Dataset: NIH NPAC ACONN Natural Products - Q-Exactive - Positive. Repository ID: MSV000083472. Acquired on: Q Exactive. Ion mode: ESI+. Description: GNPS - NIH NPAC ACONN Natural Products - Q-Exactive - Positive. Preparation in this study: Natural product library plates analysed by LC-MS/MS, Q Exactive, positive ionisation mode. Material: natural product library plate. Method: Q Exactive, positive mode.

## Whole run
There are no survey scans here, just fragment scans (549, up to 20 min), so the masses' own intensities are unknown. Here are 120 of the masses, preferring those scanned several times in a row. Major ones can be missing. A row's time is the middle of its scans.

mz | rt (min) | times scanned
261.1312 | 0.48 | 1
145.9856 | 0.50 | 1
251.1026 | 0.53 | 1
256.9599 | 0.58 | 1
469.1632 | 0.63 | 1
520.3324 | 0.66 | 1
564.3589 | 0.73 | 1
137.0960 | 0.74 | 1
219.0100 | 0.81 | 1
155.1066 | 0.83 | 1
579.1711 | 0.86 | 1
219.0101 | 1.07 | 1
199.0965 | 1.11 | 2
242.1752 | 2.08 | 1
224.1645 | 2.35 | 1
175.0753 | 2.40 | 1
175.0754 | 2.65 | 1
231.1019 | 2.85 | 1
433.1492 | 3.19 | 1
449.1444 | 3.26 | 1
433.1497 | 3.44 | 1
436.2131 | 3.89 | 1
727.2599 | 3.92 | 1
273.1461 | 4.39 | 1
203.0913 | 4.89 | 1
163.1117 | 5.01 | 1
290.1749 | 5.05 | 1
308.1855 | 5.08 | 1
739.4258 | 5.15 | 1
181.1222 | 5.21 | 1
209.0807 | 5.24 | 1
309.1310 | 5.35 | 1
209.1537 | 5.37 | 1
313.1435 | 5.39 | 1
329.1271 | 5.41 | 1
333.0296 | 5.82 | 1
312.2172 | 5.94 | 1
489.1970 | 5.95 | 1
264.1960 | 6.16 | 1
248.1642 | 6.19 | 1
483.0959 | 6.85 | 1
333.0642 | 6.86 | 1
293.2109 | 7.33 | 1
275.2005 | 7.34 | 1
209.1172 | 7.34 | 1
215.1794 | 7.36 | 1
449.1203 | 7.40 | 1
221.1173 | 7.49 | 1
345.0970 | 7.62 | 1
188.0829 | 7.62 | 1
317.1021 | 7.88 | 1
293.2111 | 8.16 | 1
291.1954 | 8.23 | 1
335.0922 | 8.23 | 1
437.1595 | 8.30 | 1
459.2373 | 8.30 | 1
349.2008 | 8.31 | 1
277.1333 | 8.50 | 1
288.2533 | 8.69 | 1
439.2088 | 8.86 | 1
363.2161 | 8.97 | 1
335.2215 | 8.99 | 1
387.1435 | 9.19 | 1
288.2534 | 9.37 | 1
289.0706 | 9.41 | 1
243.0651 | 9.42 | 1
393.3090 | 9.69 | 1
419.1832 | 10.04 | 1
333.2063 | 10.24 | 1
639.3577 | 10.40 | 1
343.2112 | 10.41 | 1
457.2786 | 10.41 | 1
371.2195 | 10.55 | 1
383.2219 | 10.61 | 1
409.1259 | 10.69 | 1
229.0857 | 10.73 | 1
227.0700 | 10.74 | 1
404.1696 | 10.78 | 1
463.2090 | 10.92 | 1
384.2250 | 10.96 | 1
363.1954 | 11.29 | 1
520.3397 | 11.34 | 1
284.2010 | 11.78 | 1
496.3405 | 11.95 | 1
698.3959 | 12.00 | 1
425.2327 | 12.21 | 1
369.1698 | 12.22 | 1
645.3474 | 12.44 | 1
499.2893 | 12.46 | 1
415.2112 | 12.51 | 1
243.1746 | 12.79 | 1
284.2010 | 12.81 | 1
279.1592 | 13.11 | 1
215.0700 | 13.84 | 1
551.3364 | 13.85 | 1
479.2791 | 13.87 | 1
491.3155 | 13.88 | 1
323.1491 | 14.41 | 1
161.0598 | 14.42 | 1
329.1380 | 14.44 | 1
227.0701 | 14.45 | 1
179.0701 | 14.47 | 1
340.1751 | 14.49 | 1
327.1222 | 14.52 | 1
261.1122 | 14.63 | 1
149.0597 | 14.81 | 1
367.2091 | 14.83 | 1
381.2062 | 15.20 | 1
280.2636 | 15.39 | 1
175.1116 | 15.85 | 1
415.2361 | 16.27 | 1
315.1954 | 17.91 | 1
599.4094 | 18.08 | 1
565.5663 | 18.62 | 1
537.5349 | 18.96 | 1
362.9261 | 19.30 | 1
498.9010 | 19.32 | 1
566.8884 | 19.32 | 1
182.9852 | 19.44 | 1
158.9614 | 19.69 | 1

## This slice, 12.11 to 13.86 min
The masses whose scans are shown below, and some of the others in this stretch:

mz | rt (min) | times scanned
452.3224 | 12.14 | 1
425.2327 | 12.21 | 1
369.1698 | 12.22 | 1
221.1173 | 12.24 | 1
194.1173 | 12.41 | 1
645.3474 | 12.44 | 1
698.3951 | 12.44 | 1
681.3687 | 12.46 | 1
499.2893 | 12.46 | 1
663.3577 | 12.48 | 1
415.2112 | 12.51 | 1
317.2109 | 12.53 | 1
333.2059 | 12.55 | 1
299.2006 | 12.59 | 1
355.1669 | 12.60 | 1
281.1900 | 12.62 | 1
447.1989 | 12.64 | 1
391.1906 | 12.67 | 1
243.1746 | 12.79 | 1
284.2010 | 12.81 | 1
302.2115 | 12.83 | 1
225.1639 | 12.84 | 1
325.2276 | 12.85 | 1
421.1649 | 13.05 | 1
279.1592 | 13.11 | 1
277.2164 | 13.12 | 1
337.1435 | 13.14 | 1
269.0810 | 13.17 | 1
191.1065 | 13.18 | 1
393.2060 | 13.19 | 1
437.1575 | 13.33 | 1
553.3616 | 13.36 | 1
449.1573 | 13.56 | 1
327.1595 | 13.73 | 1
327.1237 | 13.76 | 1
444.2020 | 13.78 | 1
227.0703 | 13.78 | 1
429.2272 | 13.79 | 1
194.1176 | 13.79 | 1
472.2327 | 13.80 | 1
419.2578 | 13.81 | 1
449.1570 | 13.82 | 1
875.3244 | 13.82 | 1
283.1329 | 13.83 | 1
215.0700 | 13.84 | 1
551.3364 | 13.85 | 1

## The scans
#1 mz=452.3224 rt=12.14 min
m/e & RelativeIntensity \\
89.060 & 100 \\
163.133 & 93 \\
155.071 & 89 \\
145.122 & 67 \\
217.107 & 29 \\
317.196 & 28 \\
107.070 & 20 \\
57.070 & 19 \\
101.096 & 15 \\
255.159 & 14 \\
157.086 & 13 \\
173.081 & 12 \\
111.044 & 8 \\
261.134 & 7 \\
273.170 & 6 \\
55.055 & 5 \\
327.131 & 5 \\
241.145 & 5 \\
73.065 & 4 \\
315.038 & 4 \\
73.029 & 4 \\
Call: [M+NH4]+ of C22H42O8, probably Bis[2-(2-butoxyethoxy)ethyl] hexandioate, CCCCOCCOCCOC(=O)CCCCC(=O)OCCOCCOCCCC. (p = 0.70).
Peak assignments:
55.055 C4H7+
57.070 C4H9+
73.065 C4H9O+
89.060 C4H9O2+
101.096 C6H13O+
107.070 C4H11O3+
111.044 C6H7O2+
145.122 C8H17O2+
155.071 C8H11O3+
157.086 C8H13O3+
163.133 C8H19O3+
173.081 C8H13O4+
217.107 C10H17O5+
Structure candidates for C22H42O8 [M+NH4]+, most likely first:
Bis[2-(2-butoxyethoxy)ethyl] hexandioate, CCCCOCCOCCOC(=O)CCCCC(=O)OCCOCCOCCCC 0.70
other 0.30

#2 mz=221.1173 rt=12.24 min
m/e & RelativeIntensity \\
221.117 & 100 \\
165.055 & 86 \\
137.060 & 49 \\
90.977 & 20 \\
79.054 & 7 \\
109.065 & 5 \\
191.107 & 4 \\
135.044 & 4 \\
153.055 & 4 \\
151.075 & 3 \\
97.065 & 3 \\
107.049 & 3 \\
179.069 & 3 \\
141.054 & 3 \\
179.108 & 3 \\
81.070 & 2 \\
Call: Likely formula C13H16O3 ([M+H]+, ion C13H17O3+). (p = 0.80).
Peak assignments:
79.054 C6H7+ (loss of C7H10O3)
109.065 C7H9O+ (loss of C6H8O2)
135.044 C8H7O2+ (loss of C5H10O)
137.060 C8H9O2+ (loss of C5H8O)
153.055 C8H9O3+ (loss of C5H8)
165.055 C9H9O3+ (loss of C4H8)
191.107 C12H15O2+ (loss of CH2O)
221.117 precursor
Structure candidates for C13H16O3 [M+H]+, most likely first:
7-methoxy-2,2-dimethyl-3,4-dihydrochromene-6-carbaldehyde, COc1cc2c(cc1C=O)CCC(C)(C)O2 0.06
8-methoxy-2,2-dimethyl-3,4-dihydrochromene-6-carbaldehyde, COc1cc(C=O)cc2c1OC(C)(C)CC2 0.05
other 0.89

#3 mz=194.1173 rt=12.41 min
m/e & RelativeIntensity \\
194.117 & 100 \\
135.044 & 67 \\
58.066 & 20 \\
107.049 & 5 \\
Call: [M]+ of C11H16NO2; best candidate, uncertain: (4-carboxyphenyl)methyl-trimethylazanium, C[N+](C)(C)Cc1ccc(C(=O)O)cc1. (p = 0.58).
Peak assignments:
58.066 C3H8N+ (loss of C8H8O2)
107.049 C7H7O+ (loss of C4H9NO)
135.044 C8H7O2+ (loss of C3H9N)
194.117 precursor
Structure candidates for C11H16NO2 [M]+, most likely first:
(4-carboxyphenyl)methyl-trimethylazanium, C[N+](C)(C)Cc1ccc(C(=O)O)cc1 0.58
(3-carboxyphenyl)methyl-trimethylazanium, C[N+](C)(C)Cc1cccc(C(=O)O)c1 0.06
other 0.36

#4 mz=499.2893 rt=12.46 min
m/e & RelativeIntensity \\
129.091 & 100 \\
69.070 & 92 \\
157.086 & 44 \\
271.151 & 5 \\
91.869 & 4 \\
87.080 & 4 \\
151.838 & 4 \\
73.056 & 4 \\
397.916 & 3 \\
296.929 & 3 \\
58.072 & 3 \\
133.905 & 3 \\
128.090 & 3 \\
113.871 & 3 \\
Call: Fragments with one fitting formula: 157.086 C8H13O3+, 129.091 C7H13O2+, 69.070 C5H9+. Formula candidates: C26H43O9+ 0.35.

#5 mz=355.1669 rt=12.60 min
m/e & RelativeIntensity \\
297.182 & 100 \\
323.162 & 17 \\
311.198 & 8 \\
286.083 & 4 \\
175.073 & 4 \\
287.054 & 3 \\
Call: Composition C20H28KO3+; not identified further. Another ion of the same compound would help confirm this.

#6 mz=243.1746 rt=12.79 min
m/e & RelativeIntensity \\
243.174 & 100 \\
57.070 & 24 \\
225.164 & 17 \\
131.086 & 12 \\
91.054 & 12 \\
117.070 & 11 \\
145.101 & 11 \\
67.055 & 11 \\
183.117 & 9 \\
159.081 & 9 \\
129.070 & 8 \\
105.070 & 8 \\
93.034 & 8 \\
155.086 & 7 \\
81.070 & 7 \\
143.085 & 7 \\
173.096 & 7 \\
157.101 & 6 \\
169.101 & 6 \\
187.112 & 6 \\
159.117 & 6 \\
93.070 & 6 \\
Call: Tentatively the lipid FA 17:5 (C17H24O2, [M+H-H2O]+). (p = 0.50).
Peak assignments:
57.070 C4H9+ (loss of C13H14O)
67.055 C5H7+ (loss of C12H16O)
81.070 C6H9+ (loss of C11H14O)
91.054 C7H7+ (loss of C10H16O)
93.034 C6H5O+ (loss of C11H18)
93.070 C7H9+ (loss of C10H14O)
105.070 C8H9+ (loss of C9H14O)
117.070 C9H9+ (loss of C8H14O)
129.070 C10H9+ (loss of C7H14O)
131.086 C10H11+ (loss of C7H12O)
143.085 C11H11+ (loss of C6H12O)
145.101 C11H13+ (loss of C6H10O)
155.086 C12H11+ (loss of C5H12O)
157.101 C12H13+ (loss of C5H10O)
159.081 C11H11O+ (loss of C6H12)
159.117 C12H15+ (loss of C5H8O)
169.101 C13H13+ (loss of C4H10O)
173.096 C12H13O+ (loss of C5H10)
183.117 C14H15+ (loss of C3H8O)
187.112 C13H15O+ (loss of C4H8)
225.164 C17H21+ (loss of H2O)
243.174 precursor

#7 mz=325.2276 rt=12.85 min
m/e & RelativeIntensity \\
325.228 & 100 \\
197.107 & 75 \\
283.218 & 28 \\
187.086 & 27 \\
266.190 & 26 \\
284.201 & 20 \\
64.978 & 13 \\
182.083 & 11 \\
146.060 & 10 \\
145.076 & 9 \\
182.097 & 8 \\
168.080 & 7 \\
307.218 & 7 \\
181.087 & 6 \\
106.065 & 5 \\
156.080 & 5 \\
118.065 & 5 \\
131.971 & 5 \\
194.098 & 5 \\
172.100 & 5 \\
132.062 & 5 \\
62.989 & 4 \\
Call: Tentative composition C21H29N2O+. (p = 0.88).
Peak assignments:
106.065 C7H8N+
118.065 C8H8N+
145.076 C9H9N2+ (loss of C12H20O)
146.060 C9H8NO+ (loss of C12H21N)
168.080 C12H10N+ (loss of C9H19NO)
182.083 C12H10N2+•
182.097 C13H12N+ (loss of C8H17NO)
187.086 C11H11N2O+ (loss of C10H18)
197.107 C13H13N2+ (loss of C8H16O)
266.190 C19H24N+ (loss of C2H5NO)
284.201 C19H26NO+ (loss of C2H3N)
325.228 precursor

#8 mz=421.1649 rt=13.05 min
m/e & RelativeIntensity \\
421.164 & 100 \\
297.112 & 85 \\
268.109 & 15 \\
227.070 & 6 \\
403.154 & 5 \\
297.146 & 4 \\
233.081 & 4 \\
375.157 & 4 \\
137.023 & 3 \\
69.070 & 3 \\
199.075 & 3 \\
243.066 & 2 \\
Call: Composition C25H25O6+; not identified further. (p = 0.96).
Peak assignments:
227.070 C14H11O3+ (loss of C11H14O3)
233.081 C13H13O4+ (loss of C12H12O2)
268.109 C17H16O3+•
297.112 C18H17O4+ (loss of C7H8O2)
403.154 C25H23O5+ (loss of H2O)
421.164 precursor

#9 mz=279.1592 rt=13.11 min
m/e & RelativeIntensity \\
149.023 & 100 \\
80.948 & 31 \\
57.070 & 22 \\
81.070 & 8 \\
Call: Likely formula C16H22O4 ([M+H]+, ion C16H23O4+). (p = 0.90). Likely class: Benzene and substituted derivatives.
Peak assignments:
57.070 C4H9+
81.070 C6H9+ (loss of C10H14O4)
149.023 C8H5O3+ (loss of C8H18O)
Structure candidates for C16H22O4 [M+H]+, most likely first:
O=C1CCC2(CC1)OOC1(O2)C2CC3CC(C2)CC1C3 0.46
Dibutyl phthalate, CCCCOC(=O)c1ccccc1C(=O)OCCCC 0.20
Diisobutyl phthalate, CC(C)COC(=O)c1ccccc1C(=O)OCC(C)C 0.07
other 0.27

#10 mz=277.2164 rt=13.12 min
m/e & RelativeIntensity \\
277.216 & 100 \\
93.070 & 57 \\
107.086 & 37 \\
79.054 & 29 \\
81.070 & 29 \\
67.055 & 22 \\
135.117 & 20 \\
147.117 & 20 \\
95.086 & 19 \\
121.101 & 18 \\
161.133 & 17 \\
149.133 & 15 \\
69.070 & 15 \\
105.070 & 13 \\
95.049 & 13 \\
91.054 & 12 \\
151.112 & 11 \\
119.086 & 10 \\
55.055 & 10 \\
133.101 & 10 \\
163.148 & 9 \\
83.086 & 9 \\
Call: Composition C18H29O2+; not identified further. (p = 1.00).
Peak assignments:
55.055 C4H7+
67.055 C5H7+
69.070 C5H9+
79.054 C6H7+ (loss of C12H22O2)
81.070 C6H9+ (loss of C12H20O2)
83.086 C6H11+ (loss of C12H18O2)
91.054 C7H7+ (loss of C11H22O2)
93.070 C7H9+ (loss of C11H20O2)
95.049 C6H7O+ (loss of C12H22O)
95.086 C7H11+ (loss of C11H18O2)
105.070 C8H9+ (loss of C10H20O2)
107.086 C8H11+ (loss of C10H18O2)
119.086 C9H11+ (loss of C9H18O2)
121.101 C9H13+ (loss of C9H16O2)
133.101 C10H13+ (loss of C8H16O2)
135.117 C10H15+ (loss of C8H14O2)
147.117 C11H15+ (loss of C7H14O2)
149.133 C11H17+ (loss of C7H12O2)
151.112 C10H15O+ (loss of C8H14O)
161.133 C12H17+ (loss of C6H12O2)
163.148 C12H19+ (loss of C6H10O2)
277.216 precursor

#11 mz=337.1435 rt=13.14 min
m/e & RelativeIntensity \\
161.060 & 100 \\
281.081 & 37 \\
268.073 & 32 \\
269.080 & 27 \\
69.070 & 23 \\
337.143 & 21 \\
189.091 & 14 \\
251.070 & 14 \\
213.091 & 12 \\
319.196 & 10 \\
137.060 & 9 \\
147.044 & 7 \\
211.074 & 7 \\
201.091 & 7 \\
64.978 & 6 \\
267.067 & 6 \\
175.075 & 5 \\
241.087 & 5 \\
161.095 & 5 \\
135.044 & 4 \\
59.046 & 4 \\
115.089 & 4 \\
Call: Composition C21H21O4+; not identified further. (p = 0.99).
Peak assignments:
69.070 C5H9+
135.044 C8H7O2+
137.060 C8H9O2+
147.044 C9H7O2+ (loss of C12H14O2)
161.060 C10H9O2+ (loss of C11H12O2)
175.075 C11H11O2+ (loss of C10H10O2)
189.091 C12H13O2+ (loss of C9H8O2)
201.091 C13H13O2+ (loss of C8H8O2)
213.091 C14H13O2+ (loss of C7H8O2)
251.070 C16H11O3+ (loss of C5H10O)
268.073 C16H12O4+•
269.080 C16H13O4+ (loss of C5H8)
281.081 C17H13O4+ (loss of C4H8)
337.143 precursor

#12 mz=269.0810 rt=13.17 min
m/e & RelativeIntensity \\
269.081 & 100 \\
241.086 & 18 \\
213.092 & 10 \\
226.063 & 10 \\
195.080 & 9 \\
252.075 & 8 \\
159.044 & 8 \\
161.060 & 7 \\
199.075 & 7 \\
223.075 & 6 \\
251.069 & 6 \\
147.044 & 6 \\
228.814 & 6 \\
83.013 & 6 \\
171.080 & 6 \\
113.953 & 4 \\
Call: Composition C16H13O4+; not identified further. (p = 1.00).
Peak assignments:
83.013 C4H3O2+ (loss of C12H10O2)
147.044 C9H7O2+ (loss of C7H6O2)
159.044 C10H7O2+ (loss of C6H6O2)
161.060 C10H9O2+ (loss of C6H4O2)
171.080 C12H11O+ (loss of C4H2O3)
195.080 C14H11O+ (loss of C2H2O3)
199.075 C13H11O2+ (loss of C3H2O2)
213.092 C14H13O2+ (loss of C2O2)
223.075 C15H11O2+ (loss of CH2O2)
226.063 C14H10O3+•
241.086 C15H13O3+ (loss of CO)
251.069 C16H11O3+ (loss of H2O)
269.081 precursor
Structure candidates for C16H12O4 [M+H]+, most likely first:
O=C1C=C2CCC3=CC(=O)C(=CC3=O)CCC1=CC2=O 0.07
5,11-dihydrochromeno[4,3-c]chromene-2,8-diol, Oc1ccc2c(c1)OCC1=C2COc2cc(O)ccc21 0.07
6,7-dihydro-[1]benzofuro[3,2-d][1]benzoxepine-3,9-diol, Oc1ccc2c(c1)OCCc1c-2oc2ccc(O)cc12 0.07
5,7-dihydroxy-2-(4-hydroxyphenyl)-3-methylinden-1-one, CC1=C(c2ccc(O)cc2)C(=O)c2c(O)cc(O)cc21 0.06
other 0.73

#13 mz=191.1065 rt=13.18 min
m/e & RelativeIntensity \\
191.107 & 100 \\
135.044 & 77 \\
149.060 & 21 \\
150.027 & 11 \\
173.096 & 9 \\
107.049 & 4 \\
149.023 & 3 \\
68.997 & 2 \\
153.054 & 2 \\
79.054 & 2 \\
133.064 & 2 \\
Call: Composition C12H15O2+; not identified further. (p = 1.00).
Peak assignments:
107.049 C7H7O+ (loss of C5H8O)
135.044 C8H7O2+ (loss of C4H8)
149.060 C9H9O2+ (loss of C3H6)
173.096 C12H13O+ (loss of H2O)
191.107 precursor

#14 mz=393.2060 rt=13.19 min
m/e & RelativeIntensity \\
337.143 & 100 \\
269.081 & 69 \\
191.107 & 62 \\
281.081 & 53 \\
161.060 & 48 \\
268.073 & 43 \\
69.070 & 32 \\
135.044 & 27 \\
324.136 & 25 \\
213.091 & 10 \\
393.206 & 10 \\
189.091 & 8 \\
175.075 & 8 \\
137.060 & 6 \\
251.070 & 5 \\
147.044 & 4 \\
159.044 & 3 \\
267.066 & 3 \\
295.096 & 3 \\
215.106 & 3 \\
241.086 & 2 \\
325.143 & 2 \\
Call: C25H28O4, [M+H]+: 2,4-bis(3-methylbut-2-enyl)-6a,11a-dihydro-6H-[1]benzofuro[3,2-c]chromene-3,9-diol or an isomer (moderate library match). CC(C)=CCc1cc2c(c(CC=C(C)C)c1O)OCC1c3ccc(O)cc3OC21.
Peak assignments:
135.044 C8H7O2+
137.060 C8H9O2+
147.044 C9H7O2+
159.044 C10H7O2+
161.060 C10H9O2+
175.075 C11H11O2+
189.091 C12H13O2+
191.107 C12H15O2+
213.091 C14H13O2+ (loss of C11H16O2)
241.086 C15H13O3+ (loss of C10H16O)
251.070 C16H11O3+ (loss of C9H18O)
267.066 C16H11O4+ (loss of C9H18)
268.073 C16H12O4+•
269.081 C16H13O4+ (loss of C9H16)
281.081 C17H13O4+ (loss of C8H16)
295.096 C18H15O4+ (loss of C7H14)
324.136 C20H20O4+•
325.143 C20H21O4+ (loss of C5H8)
337.143 C21H21O4+ (loss of C4H8)
393.206 precursor

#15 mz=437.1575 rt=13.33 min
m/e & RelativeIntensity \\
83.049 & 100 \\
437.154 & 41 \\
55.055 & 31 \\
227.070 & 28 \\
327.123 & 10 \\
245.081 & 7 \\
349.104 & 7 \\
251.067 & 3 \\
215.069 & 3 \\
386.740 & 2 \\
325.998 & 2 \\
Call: Likely formula C23H26O7 ([M+Na]+, ion C23H26NaO7+). (p = 0.87).
Peak assignments:
55.055 C4H7+
83.049 C5H7O+
227.070 C14H11O3+
245.081 C14H13O4+ (loss of C9H13NaO3)
327.123 C19H19O5+ (loss of C4H7NaO2)
349.104 C19H18NaO5+ (loss of C4H8O2)
437.154 precursor
Structure candidates for C23H26O7 [M+Na]+, most likely first:
CC(C)=CC(=O)OC1C(OC(=O)C(C)C)c2c(ccc3ccc(=O)oc23)OC1(C)C 0.44
CC=C(C)C(=O)OC1C(OC(=O)C(C)C)c2c(ccc3ccc(=O)oc23)OC1(C)C 0.06
other 0.50

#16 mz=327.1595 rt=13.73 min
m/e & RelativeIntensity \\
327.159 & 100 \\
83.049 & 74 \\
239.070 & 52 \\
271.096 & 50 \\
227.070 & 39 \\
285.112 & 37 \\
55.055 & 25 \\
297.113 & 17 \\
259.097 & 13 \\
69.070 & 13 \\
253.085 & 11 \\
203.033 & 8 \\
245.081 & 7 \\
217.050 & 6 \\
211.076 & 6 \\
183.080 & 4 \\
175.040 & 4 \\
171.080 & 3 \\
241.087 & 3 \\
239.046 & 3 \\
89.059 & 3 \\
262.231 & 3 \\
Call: Tentative composition C20H23O4+. (p = 0.80).
Peak assignments:
55.055 C4H7+
69.070 C5H9+
83.049 C5H7O+
171.080 C12H11O+ (loss of C8H12O3)
175.040 C10H7O3+ (loss of C10H16O)
183.080 C13H11O+ (loss of C7H12O3)
203.033 C11H7O4+ (loss of C9H16)
211.076 C14H11O2+ (loss of C6H12O2)
217.050 C12H9O4+ (loss of C8H14)
227.070 C14H11O3+ (loss of C6H12O)
239.070 C15H11O3+ (loss of C5H12O)
241.087 C15H13O3+ (loss of C5H10O)
245.081 C14H13O4+ (loss of C6H10)
253.085 C16H13O3+ (loss of C4H10O)
259.097 C15H15O4+ (loss of C5H8)
271.096 C16H15O4+ (loss of C4H8)
285.112 C17H17O4+ (loss of C3H6)
297.113 C18H17O4+ (loss of C2H6)
327.159 precursor

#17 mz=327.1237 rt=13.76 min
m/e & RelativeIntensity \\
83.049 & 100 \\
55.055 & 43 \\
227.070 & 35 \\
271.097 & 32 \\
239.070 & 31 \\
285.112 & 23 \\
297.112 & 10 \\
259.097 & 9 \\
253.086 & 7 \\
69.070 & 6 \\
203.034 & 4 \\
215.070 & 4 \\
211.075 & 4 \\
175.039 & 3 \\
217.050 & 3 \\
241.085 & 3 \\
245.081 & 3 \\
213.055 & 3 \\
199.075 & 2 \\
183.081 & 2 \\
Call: Composition C19H19O5+; not identified further. (p = 0.99). Likely class: Coumarins and derivatives.
Peak assignments:
55.055 C4H7+
69.070 C5H9+
83.049 C5H7O+
203.034 C11H7O4+ (loss of C8H12O)
227.070 C14H11O3+ (loss of C5H8O2)
239.070 C15H11O3+ (loss of C4H8O2)
253.086 C16H13O3+ (loss of C3H6O2)
259.097 C15H15O4+ (loss of C4H4O)
271.097 C16H15O4+ (loss of C3H4O)
285.112 C17H17O4+ (loss of C2H2O)
297.112 C18H17O4+ (loss of CH2O)

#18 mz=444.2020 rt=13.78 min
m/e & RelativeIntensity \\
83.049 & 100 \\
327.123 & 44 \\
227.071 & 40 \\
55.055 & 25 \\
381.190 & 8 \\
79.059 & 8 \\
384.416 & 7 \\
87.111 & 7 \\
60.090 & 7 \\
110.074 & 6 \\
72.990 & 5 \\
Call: Likely formula C24H26O7 ([M+NH4]+, ion C24H30NO7+). (p = 0.98).
Peak assignments:
55.055 C4H7+
83.049 C5H7O+
227.071 C14H11O3+
327.123 C19H19O5+ (loss of C5H11NO2)
Structure candidates for C24H26O7 [M+NH4]+, most likely first:
CC=C(C)C(=O)OC1c2c(ccc3ccc(=O)oc23)OC(C)(C)C1OC(=O)C(C)=CC 0.25
CC(C)=CC(=O)OC1c2c(ccc3ccc(=O)oc23)OC(C)(C)C1OC(=O)C=C(C)C 0.07
CC=C(C)C(=O)OC1c2c(ccc3ccc(=O)oc23)OC(C)(C)C1OC(=O)C=C(C)C 0.06
Calipteryxin, CC=C(C)C(=O)OC1C(OC(=O)C=C(C)C)c2c(ccc3ccc(=O)oc23)OC1(C)C 0.05
Decursidin, CC(C)=CC(=O)OC1c2cc3ccc(=O)oc3cc2OC(C)(C)C1OC(=O)C=C(C)C 0.03
other 0.54

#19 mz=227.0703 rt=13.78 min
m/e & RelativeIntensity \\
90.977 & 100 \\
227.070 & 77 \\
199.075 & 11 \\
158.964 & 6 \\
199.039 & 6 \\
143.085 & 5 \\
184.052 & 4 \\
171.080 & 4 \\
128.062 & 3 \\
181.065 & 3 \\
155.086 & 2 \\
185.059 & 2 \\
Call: Composition C14H11O3+; not identified further. Possibly formed in the source. Some main peaks are unassigned, so the spectrum may be mixed.

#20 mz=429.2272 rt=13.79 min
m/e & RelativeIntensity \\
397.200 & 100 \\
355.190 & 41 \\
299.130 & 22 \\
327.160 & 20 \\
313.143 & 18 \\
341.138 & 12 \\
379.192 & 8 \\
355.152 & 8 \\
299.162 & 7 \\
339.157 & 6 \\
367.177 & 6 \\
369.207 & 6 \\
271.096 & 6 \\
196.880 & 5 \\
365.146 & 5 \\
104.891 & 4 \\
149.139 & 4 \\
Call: Likely formula C25H32O6 ([M+H]+, ion C25H33O6+). (p = 0.97). Likely class: Coumarins and derivatives.
Peak assignments:
271.096 C16H15O4+ (loss of C9H18O2)
313.143 C19H21O4+ (loss of C6H12O2)
327.160 C20H23O4+ (loss of C5H10O2)
341.138 C20H21O5+ (loss of C5H12O)
355.190 C22H27O4+ (loss of C3H6O2)
369.207 C23H29O4+ (loss of C2H4O2)
397.200 C24H29O5+ (loss of CH4O)

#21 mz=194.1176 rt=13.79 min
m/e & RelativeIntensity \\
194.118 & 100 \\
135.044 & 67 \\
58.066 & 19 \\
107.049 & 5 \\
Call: [M]+ of C11H16NO2; best candidate, uncertain: (4-carboxyphenyl)methyl-trimethylazanium, C[N+](C)(C)Cc1ccc(C(=O)O)cc1. (p = 0.58).
Peak assignments:
58.066 C3H8N+ (loss of C8H8O2)
107.049 C7H7O+ (loss of C4H9NO)
135.044 C8H7O2+ (loss of C3H9N)
194.118 precursor
Structure candidates for C11H16NO2 [M]+, most likely first:
(4-carboxyphenyl)methyl-trimethylazanium, C[N+](C)(C)Cc1ccc(C(=O)O)cc1 0.58
(3-carboxyphenyl)methyl-trimethylazanium, C[N+](C)(C)Cc1cccc(C(=O)O)c1 0.06
other 0.36

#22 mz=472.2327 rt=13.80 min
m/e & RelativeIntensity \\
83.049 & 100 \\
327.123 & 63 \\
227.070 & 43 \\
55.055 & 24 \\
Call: Likely formula C26H30O7 ([M+NH4]+, ion C26H34NO7+). (p = 0.99).
Peak assignments:
55.055 C4H7+
83.049 C5H7O+
227.070 C14H11O3+
327.123 C19H19O5+ (loss of C7H15NO2)

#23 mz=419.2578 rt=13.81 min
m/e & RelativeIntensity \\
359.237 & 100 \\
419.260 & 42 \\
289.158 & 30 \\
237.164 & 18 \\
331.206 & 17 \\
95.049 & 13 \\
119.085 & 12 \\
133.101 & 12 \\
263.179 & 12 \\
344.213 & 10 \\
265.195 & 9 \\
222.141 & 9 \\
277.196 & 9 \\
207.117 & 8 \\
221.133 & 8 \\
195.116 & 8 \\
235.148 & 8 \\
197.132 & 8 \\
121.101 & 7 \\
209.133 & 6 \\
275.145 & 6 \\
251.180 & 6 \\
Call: Composition C28H35O3+; not identified further. (p = 0.96).
Peak assignments:
95.049 C6H7O+
119.085 C9H11+
121.101 C9H13+
133.101 C10H13+
195.116 C15H15+
197.132 C15H17+
207.117 C16H15+
209.133 C16H17+
221.133 C17H17+ (loss of C11H18O3)
235.148 C18H19+ (loss of C10H16O3)
237.164 C18H21+ (loss of C10H14O3)
251.180 C19H23+ (loss of C9H12O3)
263.179 C20H23+ (loss of C8H12O3)
265.195 C20H25+ (loss of C8H10O3)
289.158 C21H21O+ (loss of C7H14O2)
331.206 C24H27O+ (loss of C4H8O2)
359.237 C26H31O+ (loss of C2H4O2)
419.260 precursor

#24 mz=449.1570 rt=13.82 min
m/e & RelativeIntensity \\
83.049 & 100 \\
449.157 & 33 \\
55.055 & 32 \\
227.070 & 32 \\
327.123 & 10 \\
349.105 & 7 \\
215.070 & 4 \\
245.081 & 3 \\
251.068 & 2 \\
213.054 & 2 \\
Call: Comes out with scan 18, and the two masses fit one molecule, C24H26O7, as [M+NH4]+ there and [M+Na]+ here. The ion is then C24H26NaO7+.
Peak assignments:
55.055 C4H7+
83.049 C5H7O+
215.070 C13H11O3+
227.070 C14H11O3+
327.123 C19H19O5+ (loss of C5H7NaO2)
349.105 C19H18NaO5+ (loss of C5H8O2)
449.157 precursor

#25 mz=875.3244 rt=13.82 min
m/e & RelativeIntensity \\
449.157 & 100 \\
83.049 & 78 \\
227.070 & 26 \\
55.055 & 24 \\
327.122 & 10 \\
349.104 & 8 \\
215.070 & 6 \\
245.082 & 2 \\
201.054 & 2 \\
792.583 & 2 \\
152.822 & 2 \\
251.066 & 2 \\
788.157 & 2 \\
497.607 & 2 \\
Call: Appears at about the same time as scan 18, and the two masses fit one molecule, C24H26O7, as [M+NH4]+ there and [2M+Na]+ here. The ion is then C48H52NaO14+.
Peak assignments:
55.055 C4H7+
83.049 C5H7O+
215.070 C13H11O3+
227.070 C14H11O3+
327.122 C19H19O5+
349.104 C19H18NaO5+
449.157 C24H26NaO7+

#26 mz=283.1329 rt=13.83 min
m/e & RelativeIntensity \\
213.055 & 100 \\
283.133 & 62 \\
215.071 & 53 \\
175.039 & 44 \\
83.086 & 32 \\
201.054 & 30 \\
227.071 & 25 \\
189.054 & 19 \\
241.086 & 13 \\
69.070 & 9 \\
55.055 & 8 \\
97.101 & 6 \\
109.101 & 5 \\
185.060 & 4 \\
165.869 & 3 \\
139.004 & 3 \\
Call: Composition C18H19O3+; not identified further. (p = 0.99).
Peak assignments:
55.055 C4H7+
69.070 C5H9+
83.086 C6H11+
97.101 C7H13+ (loss of C11H6O3)
109.101 C8H13+ (loss of C10H6O3)
175.039 C10H7O3+ (loss of C8H12)
189.054 C11H9O3+ (loss of C7H10)
201.054 C12H9O3+ (loss of C6H10)
213.055 C13H9O3+ (loss of C5H10)
215.071 C13H11O3+ (loss of C5H8)
227.071 C14H11O3+ (loss of C4H8)
241.086 C15H13O3+ (loss of C3H6)
283.133 precursor

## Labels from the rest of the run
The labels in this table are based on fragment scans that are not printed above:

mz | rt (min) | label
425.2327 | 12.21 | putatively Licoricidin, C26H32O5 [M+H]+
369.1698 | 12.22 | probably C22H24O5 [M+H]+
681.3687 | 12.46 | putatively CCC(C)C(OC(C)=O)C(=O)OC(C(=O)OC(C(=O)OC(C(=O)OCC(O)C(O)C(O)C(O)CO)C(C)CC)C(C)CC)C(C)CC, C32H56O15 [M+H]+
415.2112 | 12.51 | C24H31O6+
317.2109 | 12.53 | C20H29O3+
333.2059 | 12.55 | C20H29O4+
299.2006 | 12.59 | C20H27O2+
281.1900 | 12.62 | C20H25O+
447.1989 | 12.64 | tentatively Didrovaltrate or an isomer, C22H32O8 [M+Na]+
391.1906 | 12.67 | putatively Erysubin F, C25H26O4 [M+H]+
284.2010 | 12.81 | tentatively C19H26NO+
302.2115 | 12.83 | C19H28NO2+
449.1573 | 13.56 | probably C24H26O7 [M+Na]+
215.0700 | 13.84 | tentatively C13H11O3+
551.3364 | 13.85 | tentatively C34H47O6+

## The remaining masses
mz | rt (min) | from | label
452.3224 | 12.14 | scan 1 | likely Bis[2-(2-butoxyethoxy)ethyl] hexandioate, C22H42O8 [M+NH4]+, usually a lab contaminant
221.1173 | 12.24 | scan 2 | probably C13H16O3 [M+H]+
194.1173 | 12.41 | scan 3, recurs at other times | tentatively (4-carboxyphenyl)methyl-trimethylazanium, C11H16NO2 [M]+, usually a lab contaminant (perhaps background, or a peak's tail)
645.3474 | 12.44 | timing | probably [M+H-2H2O]+ of the molecule that gives 681.3687 (C32H56O15)
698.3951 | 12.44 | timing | probably [M+NH4]+ of the molecule that gives 681.3687 (C32H56O15)
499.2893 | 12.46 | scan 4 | no label
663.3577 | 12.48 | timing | probably [M+H-H2O]+ of the molecule that gives 681.3687 (C32H56O15)
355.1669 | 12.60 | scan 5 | probably C20H28KO3+
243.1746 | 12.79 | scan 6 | tentatively FA 17:5, C17H24O2 [M+H-H2O]+
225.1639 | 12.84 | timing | probably [M+H-2H2O]+ of the molecule that gives 243.1746 (tentatively FA 17:5)
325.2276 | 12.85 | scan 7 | tentatively C21H29N2O+
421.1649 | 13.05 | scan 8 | C25H25O6+
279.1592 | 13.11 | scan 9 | probably C16H22O4 [M+H]+
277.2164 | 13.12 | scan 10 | C18H29O2+
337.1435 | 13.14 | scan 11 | C21H21O4+
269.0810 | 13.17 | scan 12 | C16H13O4+
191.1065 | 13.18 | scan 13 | C12H15O2+
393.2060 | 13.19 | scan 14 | tentatively 2,4-bis(3-methylbut-2-enyl)-6a,11a-dihydro-6H-[1]benzofuro[3,2-c]chromene-3,9-diol or an isomer, C25H28O4 [M+H]+
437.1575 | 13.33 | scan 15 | probably C23H26O7 [M+Na]+
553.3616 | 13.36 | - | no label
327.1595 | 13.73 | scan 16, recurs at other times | tentatively C20H23O4+ (perhaps background, or a peak's tail)
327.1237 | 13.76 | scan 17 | C19H19O5+
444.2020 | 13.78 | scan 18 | probably C24H26O7 [M+NH4]+
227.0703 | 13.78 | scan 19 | probably C14H11O3+ (the spectrum may be mixed)
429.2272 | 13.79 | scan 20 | probably C25H32O6 [M+H]+
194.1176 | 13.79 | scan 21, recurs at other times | tentatively (4-carboxyphenyl)methyl-trimethylazanium, C11H16NO2 [M]+, usually a lab contaminant (perhaps background, or a peak's tail)
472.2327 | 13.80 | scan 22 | probably C26H30O7 [M+NH4]+
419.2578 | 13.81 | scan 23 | C28H35O3+
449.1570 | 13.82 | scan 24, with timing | probably [M+Na]+ of the molecule that gives 444.2020 (C24H26O7)
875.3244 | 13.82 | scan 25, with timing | probably [2M+Na]+ of the molecule that gives 444.2020 (C24H26O7)
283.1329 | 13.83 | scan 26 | C18H19O3+

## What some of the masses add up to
- At 12.46 min, 4 masses probably come from one molecule, putatively CCC(C)C(OC(C)=O)C(=O)OC(C(=O)OC(C(=O)OC(C(=O)OCC(O)C(O)C(O)C(O)CO)C(C)CC)C(C)CC)C(C)CC (C32H56O15): 681.3687 [M+H]+, 698.3951 [M+NH4]+, 663.3577 [M+H-H2O]+ and 645.3474 [M+H-2H2O]+.
- At 12.79 min, 2 masses probably come from one molecule, tentatively FA 17:5 (C17H24O2): 243.1746 [M+H-H2O]+ and 225.1639 [M+H-2H2O]+.
- At 13.78 min, 3 masses probably come from one molecule, C24H26O7: 444.2020 [M+NH4]+, 449.1570 [M+Na]+ and 875.3244 [2M+Na]+.